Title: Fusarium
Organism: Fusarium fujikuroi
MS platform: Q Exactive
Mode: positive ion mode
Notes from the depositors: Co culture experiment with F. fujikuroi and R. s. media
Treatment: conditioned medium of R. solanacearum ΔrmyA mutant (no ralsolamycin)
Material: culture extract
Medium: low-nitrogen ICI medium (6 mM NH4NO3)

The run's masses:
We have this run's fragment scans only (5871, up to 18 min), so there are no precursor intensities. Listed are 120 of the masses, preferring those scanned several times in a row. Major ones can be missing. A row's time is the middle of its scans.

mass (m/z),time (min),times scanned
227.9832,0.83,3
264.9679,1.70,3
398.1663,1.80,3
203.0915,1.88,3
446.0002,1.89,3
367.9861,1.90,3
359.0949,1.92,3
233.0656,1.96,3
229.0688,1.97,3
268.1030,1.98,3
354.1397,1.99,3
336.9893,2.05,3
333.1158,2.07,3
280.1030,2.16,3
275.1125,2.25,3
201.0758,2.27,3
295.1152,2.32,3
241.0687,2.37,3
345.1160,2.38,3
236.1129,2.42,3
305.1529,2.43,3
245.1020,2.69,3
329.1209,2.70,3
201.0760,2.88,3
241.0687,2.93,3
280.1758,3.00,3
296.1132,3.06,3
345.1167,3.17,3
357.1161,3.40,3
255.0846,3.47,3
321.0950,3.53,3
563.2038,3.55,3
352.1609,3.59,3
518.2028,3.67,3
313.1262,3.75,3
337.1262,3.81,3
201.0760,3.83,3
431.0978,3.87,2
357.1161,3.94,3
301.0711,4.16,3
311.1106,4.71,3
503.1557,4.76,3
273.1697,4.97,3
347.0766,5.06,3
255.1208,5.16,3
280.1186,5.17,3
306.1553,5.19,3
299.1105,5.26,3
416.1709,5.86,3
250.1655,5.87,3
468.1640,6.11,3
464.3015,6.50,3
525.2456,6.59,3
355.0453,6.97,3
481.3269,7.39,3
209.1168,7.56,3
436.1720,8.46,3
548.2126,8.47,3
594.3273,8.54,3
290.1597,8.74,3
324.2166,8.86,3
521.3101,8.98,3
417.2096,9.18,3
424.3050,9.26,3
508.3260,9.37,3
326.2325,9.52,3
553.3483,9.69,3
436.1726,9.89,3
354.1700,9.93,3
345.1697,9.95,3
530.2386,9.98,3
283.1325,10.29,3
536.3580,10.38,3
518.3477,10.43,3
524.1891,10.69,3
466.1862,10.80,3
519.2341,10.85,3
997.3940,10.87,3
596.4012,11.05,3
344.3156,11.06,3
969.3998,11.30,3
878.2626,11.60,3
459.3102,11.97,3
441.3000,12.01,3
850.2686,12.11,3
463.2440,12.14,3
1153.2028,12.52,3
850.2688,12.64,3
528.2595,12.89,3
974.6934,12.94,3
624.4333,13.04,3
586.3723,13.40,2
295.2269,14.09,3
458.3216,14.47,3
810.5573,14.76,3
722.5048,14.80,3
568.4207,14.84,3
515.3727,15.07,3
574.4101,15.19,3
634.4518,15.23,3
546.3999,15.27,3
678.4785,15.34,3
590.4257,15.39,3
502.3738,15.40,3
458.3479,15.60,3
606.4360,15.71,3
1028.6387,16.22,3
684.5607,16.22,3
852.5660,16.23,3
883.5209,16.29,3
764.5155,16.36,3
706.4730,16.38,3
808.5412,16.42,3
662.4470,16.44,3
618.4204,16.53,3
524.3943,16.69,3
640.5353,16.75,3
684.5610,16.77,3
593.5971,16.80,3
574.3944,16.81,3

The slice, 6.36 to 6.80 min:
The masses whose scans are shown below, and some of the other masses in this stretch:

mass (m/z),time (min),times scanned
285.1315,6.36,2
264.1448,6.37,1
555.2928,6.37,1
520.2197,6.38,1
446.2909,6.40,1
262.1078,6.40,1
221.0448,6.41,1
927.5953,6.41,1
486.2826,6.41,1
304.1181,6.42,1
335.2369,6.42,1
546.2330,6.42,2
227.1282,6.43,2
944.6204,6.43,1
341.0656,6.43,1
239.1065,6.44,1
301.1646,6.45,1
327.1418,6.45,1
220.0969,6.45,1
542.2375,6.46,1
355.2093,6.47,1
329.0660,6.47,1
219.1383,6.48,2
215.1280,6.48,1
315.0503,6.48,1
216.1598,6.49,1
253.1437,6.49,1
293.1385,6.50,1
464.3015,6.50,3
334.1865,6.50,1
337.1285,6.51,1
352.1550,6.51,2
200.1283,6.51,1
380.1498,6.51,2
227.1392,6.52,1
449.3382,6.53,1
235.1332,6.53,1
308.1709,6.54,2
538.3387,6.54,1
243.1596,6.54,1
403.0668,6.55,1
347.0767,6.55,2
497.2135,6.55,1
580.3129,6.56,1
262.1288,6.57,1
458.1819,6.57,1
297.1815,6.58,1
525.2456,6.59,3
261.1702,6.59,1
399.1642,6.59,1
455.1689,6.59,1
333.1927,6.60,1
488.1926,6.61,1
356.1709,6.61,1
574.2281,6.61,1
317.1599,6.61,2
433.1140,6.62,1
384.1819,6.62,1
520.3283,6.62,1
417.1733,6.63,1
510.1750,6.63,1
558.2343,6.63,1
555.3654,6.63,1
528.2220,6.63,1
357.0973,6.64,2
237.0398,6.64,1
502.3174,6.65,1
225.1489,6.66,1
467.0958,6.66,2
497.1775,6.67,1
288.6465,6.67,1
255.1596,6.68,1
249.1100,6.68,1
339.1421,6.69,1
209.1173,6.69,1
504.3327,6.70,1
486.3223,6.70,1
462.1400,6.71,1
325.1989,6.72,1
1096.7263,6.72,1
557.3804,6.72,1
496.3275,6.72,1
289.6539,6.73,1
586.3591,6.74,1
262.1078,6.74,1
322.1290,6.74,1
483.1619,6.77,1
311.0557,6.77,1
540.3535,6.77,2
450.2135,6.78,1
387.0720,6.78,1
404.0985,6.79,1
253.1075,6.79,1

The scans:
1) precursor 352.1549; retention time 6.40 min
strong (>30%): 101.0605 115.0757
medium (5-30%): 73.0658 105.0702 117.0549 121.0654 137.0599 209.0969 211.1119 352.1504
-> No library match. Formula candidates: C21H22NO4+ 0.88; C16H27NNaO4S+ 0.11. If right, neutral C21H21NO4, [M+H]+. Low-mass fragments fit 117.0549 C5H9O3+, 115.0757 C6H11O2+, 105.0702 C8H9+, 101.0605 C5H9O2+, 73.0658 C4H9O+.

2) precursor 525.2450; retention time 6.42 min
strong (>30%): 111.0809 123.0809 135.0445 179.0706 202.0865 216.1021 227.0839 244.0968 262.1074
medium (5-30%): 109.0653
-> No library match. Formula candidates: C26H41N2O5S2+ 0.11. Low-mass fragments fit 123.0809 C8H11O+, 111.0809 C7H11O+, 109.0653 C7H9O+.

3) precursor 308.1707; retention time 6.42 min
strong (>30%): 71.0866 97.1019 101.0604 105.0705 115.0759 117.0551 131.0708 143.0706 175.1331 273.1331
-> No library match. Formula candidates: C13H26NO7+ 0.65. If right, neutral C13H22O7, [M+NH4]+. Assuming C13H26NO7+: fragment formulas: 273.1331 C13H21O6+, 143.0706 C7H11O3+, 105.0705 C8H9+, 101.0604 C5H9O2+, 97.1019 C7H13+, 71.0866 C5H11+.

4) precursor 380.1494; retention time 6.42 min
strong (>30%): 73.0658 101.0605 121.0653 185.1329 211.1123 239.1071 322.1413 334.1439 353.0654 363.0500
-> Reads as calcium adduct ion (CaC16H26N3O5+). (p = 0.51)

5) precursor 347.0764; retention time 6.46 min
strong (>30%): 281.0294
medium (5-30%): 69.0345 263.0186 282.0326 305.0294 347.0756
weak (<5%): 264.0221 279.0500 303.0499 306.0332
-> Level 4: C17H15O8+.

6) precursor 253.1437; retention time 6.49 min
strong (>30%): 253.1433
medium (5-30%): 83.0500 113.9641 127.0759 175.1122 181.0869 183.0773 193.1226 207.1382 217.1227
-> Tentative composition C14H21O4+. (p = 0.82)

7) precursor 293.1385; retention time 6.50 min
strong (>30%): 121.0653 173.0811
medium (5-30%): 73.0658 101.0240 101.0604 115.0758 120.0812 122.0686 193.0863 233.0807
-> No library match. Formula candidates: C16H21O5+ 0.72. If right, neutral C16H20O5, [M+H]+. Low-mass fragments fit 121.0653 C8H9O+, 115.0758 C6H11O2+, 101.0240 C4H5O3+, 73.0658 C4H9O+.

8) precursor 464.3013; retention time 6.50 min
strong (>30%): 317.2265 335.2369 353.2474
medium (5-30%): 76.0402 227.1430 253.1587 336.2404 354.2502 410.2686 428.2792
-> The ion is C26H42NO6+. (p = 1.00) Likely class: Steroids and steroid derivatives.

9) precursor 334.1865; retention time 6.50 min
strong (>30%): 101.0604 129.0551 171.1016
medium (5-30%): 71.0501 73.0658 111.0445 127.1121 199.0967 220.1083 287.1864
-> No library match. Formula candidates: C15H28NO7+ 0.67. Assuming C15H28NO7+: fragment formulas: 171.1016 C9H15O3+, 101.0604 C5H9O2+.

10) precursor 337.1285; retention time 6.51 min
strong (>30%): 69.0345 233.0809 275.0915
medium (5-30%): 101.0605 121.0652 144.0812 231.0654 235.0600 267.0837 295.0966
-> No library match. No confident formula. Low-mass fragments fit 144.0812 C10H10N+, 121.0652 C8H9O+, 101.0605 C5H9O2+, 69.0345 C4H5O+.

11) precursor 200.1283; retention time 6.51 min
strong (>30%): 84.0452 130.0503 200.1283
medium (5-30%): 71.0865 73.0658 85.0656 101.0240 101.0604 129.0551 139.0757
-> Tentative composition C10H18NO3+. The call may need more than this one scan. (p = 0.62)

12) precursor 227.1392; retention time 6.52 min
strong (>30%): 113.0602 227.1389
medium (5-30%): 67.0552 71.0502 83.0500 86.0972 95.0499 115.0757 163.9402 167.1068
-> Assigned product ions: 167.1068 C10H15O2+, 113.0602 C6H9O2+, 95.0499 C6H7O+, 86.0972 C5H12N+, 71.0502 C4H7O+, 67.0552 C5H7+. The ion is C11H19N2O3+. (p = 0.99) Likely class: Carboxylic acids and derivatives.

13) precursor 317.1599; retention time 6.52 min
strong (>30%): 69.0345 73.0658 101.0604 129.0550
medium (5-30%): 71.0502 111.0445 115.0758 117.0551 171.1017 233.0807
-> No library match. No confident formula. Neutral losses: C6H10O4 to 171.1017. Low-mass fragments fit 129.0550 C6H9O3+, 117.0551 C5H9O3+, 111.0445 C6H7O2+, 101.0604 C5H9O2+, 73.0658 C4H9O+.

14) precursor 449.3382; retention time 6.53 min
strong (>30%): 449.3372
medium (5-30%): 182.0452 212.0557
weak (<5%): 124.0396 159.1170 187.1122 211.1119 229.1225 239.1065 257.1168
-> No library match. No confident formula. Low-mass fragments fit 159.1170 C12H15+, 124.0396 C6H6NO2+.

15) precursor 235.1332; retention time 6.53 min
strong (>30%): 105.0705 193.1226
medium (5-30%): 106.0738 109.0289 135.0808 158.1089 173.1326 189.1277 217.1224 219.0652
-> The ion is C14H19O3+. (p = 1.00)

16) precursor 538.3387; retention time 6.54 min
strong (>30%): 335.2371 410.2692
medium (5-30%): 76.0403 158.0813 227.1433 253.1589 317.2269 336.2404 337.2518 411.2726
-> Fragment formulas: 410.2692 C26H36NO3+, 227.1433 C16H19O+, 158.0813 C7H12NO3+. Likely formula C29H47NO8 ([M+H]+, ion C29H48NO8+). Much of the strong signal is not assigned to this ion.

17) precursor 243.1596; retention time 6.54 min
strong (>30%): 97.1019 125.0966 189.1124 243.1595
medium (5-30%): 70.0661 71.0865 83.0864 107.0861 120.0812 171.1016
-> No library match. No confident formula. Neutral losses: C6H10O4 to 97.1019. Low-mass fragments fit 125.0966 C8H13O+, 120.0812 C8H10N+, 107.0861 C8H11+, 97.1019 C7H13+, 83.0864 C6H11+.

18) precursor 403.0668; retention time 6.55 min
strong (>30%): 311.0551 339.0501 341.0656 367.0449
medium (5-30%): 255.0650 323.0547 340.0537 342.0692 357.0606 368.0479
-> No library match. Formula candidates: C19H14F2N2O4P+ 0.41.

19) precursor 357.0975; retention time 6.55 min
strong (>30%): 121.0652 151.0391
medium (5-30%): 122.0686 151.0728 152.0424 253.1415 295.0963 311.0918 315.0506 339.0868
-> Assigned product ions: 339.0868 C19H15O6+, 151.0391 C8H7O3+, 121.0652 C8H9O+. Level 4: C19H17O7+.

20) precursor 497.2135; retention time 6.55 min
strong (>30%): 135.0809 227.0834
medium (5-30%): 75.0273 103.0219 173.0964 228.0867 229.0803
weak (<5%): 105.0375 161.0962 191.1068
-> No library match. Formula candidates: C24H37N2O5S2+ 0.31. Low-mass fragments fit 135.0809 C9H11O+.

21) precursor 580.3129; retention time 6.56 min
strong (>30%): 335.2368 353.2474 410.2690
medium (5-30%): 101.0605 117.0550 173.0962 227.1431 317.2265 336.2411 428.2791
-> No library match. No confident formula. Low-mass fragments fit 117.0550 C5H9O3+, 101.0605 C5H9O2+.

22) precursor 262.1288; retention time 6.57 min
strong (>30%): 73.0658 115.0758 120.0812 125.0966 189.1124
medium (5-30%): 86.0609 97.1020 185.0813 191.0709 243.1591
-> Tentative composition C11H20NO6+. This scan alone may not settle the call. (p = 0.70)

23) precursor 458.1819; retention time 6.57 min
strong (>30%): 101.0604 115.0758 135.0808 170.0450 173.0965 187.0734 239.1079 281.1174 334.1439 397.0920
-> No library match. No confident formula. Low-mass fragments fit 135.0808 C9H11O+, 115.0758 C6H11O2+, 101.0604 C5H9O2+.

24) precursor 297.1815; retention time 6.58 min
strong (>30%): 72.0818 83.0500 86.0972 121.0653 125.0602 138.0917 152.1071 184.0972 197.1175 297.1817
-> Tentative composition C15H25N2O4+. (p = 0.65)

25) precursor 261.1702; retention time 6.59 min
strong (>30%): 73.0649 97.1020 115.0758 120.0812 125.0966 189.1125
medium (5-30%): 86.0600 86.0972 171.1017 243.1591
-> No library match. No confident formula. Low-mass fragments fit 125.0966 C8H13O+, 120.0812 C8H10N+, 115.0758 C6H11O2+, 97.1020 C7H13+, 73.0649 C4H9O+.

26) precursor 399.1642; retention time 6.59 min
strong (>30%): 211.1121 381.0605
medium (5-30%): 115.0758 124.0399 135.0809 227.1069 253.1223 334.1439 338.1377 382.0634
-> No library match. No confident formula. Low-mass fragments fit 135.0809 C9H11O+, 124.0399 C6H6NO2+, 115.0758 C6H11O2+.

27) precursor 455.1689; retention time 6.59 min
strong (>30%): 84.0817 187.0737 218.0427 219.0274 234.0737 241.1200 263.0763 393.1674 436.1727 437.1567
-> Reads as calcium adduct ion (CaC17H32N2O8Na+). (p = 0.54)

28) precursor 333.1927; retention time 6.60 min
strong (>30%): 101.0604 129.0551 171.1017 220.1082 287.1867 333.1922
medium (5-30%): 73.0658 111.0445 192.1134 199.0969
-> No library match. Formula candidates: C17H25N4O3+ 0.36. Low-mass fragments fit 129.0551 C6H9O3+, 111.0445 C6H7O2+, 101.0604 C5H9O2+, 73.0658 C4H9O+.

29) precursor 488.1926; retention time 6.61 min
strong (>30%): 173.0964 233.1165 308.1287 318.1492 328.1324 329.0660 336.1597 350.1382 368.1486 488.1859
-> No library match. No confident formula.

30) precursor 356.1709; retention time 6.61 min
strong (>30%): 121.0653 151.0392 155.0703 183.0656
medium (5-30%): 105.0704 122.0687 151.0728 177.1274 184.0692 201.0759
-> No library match. Formula candidates: C17H26NO7+ 0.66. Low-mass fragments fit 121.0653 C8H9O+, 105.0704 C8H9+.

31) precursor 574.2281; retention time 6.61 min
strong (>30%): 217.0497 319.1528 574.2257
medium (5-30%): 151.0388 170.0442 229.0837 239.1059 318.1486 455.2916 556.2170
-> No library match. No confident formula.

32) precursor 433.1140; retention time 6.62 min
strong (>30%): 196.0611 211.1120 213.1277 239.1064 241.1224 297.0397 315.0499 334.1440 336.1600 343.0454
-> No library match. No confident formula.

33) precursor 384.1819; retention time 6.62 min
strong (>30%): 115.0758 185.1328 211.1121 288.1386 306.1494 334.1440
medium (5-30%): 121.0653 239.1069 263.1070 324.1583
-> Likely formula C22H25NO5 ([M+H]+, ion C22H26NO5+). (p = 0.89)

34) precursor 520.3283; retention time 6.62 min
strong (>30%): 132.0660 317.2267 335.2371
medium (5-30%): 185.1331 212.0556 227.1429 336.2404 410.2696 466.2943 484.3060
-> Tentative composition C29H46NO7+. Another ion of the same compound would help confirm this. (p = 0.50)

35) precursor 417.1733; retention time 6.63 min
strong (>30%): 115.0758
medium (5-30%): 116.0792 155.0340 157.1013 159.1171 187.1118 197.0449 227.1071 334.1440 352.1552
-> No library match. No confident formula. Low-mass fragments fit 159.1171 C12H15+, 157.1013 C12H13+, 115.0758 C6H11O2+.

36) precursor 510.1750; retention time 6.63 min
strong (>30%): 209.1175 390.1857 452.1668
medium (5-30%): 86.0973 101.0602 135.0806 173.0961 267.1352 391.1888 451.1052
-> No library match. No confident formula. Low-mass fragments fit 101.0602 C5H9O2+, 86.0973 C5H12N+.

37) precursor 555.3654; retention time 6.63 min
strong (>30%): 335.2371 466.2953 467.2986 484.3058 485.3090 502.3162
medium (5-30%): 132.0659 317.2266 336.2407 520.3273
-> Fragment formulas: 484.3058 C29H42NO5+, 466.2953 C29H40NO4+. Likely formula C29H47NO8 ([M+NH4]+, ion C29H51N2O8+). (p = 0.94). Likely class: Steroids and steroid derivatives.
Possible structures for C29H47NO8 [M+NH4]+ (probability): CC(CCC(=O)NCC(=O)OCC(O)CO)C1CCC2C3C(=O)CC4CC(O)CCC4(C)C3CC(O)C12C (in silico), p=16% | something else, p=84%

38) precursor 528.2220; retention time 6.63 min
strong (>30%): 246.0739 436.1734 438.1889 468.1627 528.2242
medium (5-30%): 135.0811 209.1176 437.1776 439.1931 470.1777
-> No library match. No confident formula. Low-mass fragments fit 135.0811 C9H11O+.

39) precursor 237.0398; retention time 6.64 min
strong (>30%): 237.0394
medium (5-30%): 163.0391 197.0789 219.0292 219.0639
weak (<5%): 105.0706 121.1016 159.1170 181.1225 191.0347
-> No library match. No confident formula. Neutral losses: H2O to 219.0292, CH2O2 to 191.0347, C2H2O3 to 163.0391.

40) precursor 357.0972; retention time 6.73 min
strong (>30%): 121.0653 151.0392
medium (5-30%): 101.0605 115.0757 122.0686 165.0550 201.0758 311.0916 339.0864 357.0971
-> Level 4: C19H17O7+.

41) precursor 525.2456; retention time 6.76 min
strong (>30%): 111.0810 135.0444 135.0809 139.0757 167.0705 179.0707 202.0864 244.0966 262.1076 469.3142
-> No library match. No confident formula. Low-mass fragments fit 135.0809 C9H11O+, 111.0810 C7H11O+.

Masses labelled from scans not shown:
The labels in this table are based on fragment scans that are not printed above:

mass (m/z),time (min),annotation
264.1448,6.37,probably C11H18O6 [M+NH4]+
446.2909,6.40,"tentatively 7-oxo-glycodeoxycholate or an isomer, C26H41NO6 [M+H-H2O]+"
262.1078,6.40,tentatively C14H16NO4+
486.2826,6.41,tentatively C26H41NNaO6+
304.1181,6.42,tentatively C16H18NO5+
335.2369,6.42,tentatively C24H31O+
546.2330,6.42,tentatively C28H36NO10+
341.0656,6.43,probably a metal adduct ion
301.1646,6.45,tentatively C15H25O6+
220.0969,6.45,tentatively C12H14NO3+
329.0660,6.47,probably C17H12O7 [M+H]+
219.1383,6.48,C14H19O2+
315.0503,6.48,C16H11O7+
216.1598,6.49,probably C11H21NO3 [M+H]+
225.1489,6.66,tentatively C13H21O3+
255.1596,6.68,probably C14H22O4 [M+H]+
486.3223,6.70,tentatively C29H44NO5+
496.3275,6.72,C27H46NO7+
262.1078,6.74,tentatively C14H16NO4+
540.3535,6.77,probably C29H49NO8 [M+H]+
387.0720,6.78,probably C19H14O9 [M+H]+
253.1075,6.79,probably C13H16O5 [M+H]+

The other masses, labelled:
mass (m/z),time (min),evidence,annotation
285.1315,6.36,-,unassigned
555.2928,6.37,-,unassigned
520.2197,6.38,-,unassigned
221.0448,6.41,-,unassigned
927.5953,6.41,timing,probably [2M+H]+ of the molecule that gives 446.2909 (tentatively 7-oxo-glycodeoxycholate or an isomer)
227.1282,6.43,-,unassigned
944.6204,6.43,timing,probably [2M+NH4]+ of the molecule that gives 446.2909 (tentatively 7-oxo-glycodeoxycholate or an isomer)
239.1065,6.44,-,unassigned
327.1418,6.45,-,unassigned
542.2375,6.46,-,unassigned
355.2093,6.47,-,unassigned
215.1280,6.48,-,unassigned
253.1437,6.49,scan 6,tentatively C14H21O4+
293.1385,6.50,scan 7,unassigned
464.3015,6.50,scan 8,C26H42NO6+
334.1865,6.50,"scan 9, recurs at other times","unassigned (perhaps background, or a peak's tail)"
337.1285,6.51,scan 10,unassigned
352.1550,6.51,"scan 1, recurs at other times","unassigned (perhaps background, or a peak's tail)"
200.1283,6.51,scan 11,tentatively C10H18NO3+
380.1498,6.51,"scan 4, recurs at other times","probably a calcium adduct ion (perhaps background, or a peak's tail)"
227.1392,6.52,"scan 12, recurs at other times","C11H19N2O3+ (perhaps background, or a peak's tail)"
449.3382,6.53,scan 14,unassigned
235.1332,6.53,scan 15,C14H19O3+
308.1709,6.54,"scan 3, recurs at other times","unassigned (perhaps background, or a peak's tail)"
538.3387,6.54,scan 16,probably C29H47NO8 [M+H]+ (the spectrum may be mixed)
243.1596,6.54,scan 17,unassigned
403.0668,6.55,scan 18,unassigned
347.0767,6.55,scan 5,C17H15O8+
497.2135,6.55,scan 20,unassigned
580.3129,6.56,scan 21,unassigned
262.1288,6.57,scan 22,tentatively C11H20NO6+
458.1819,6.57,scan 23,unassigned
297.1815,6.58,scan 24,tentatively C15H25N2O4+
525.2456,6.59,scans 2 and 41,unassigned
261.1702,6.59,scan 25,unassigned
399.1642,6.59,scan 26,unassigned
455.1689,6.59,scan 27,probably a calcium adduct ion
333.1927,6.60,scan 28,unassigned
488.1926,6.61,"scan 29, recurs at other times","unassigned (perhaps background, or a peak's tail)"
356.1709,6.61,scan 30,unassigned
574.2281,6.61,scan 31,unassigned
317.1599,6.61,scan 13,unassigned
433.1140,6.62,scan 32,unassigned
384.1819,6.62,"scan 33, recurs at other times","probably C22H25NO5 [M+H]+ (perhaps background, or a peak's tail)"
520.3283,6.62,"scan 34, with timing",probably [M+H-H2O]+ of the molecule that gives 555.3654 (C29H47NO8)
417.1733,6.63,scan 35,unassigned
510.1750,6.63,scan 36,unassigned
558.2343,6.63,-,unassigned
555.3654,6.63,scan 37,probably C29H47NO8 [M+NH4]+
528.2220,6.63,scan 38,unassigned
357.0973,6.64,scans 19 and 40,C19H17O7+
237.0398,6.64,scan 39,unassigned
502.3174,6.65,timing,probably [M+H-2H2O]+ of the molecule that gives 555.3654 (C29H47NO8)
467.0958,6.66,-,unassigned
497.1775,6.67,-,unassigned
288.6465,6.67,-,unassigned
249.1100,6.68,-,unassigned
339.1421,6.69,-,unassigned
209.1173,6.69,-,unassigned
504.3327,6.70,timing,probably [M+H-2H2O]+ of the molecule that gives 540.3535 (C29H49NO8)
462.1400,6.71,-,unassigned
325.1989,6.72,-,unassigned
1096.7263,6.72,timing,probably [2M+NH4]+ of the molecule that gives 540.3535 (C29H49NO8)
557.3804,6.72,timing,probably [M+NH4]+ of the molecule that gives 540.3535 (C29H49NO8)
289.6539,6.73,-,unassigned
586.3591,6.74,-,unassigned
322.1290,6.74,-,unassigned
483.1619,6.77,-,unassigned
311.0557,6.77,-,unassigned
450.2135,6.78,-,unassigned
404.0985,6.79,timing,probably [M+NH4]+ of the molecule that gives 387.0720 (C19H14O9)

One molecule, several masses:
- At 6.40 min, 3 masses probably come from one molecule, tentatively 7-oxo-glycodeoxycholate or an isomer (C26H41NO6): 446.2909 [M+H-H2O]+, 927.5953 [2M+H]+ and 944.6204 [2M+NH4]+.
- At 6.63 min, 3 masses probably come from one molecule, C29H47NO8: 555.3654 [M+NH4]+, 520.3283 [M+H-H2O]+ and 502.3174 [M+H-2H2O]+.
- At 6.77 min, 4 masses probably come from one molecule, C29H49NO8: 540.3535 [M+H]+, 557.3804 [M+NH4]+, 504.3327 [M+H-2H2O]+ and 1096.7263 [2M+NH4]+.
- At 6.78 min, 2 masses probably come from one molecule, C19H14O9: 387.0720 [M+H]+ and 404.0985 [M+NH4]+.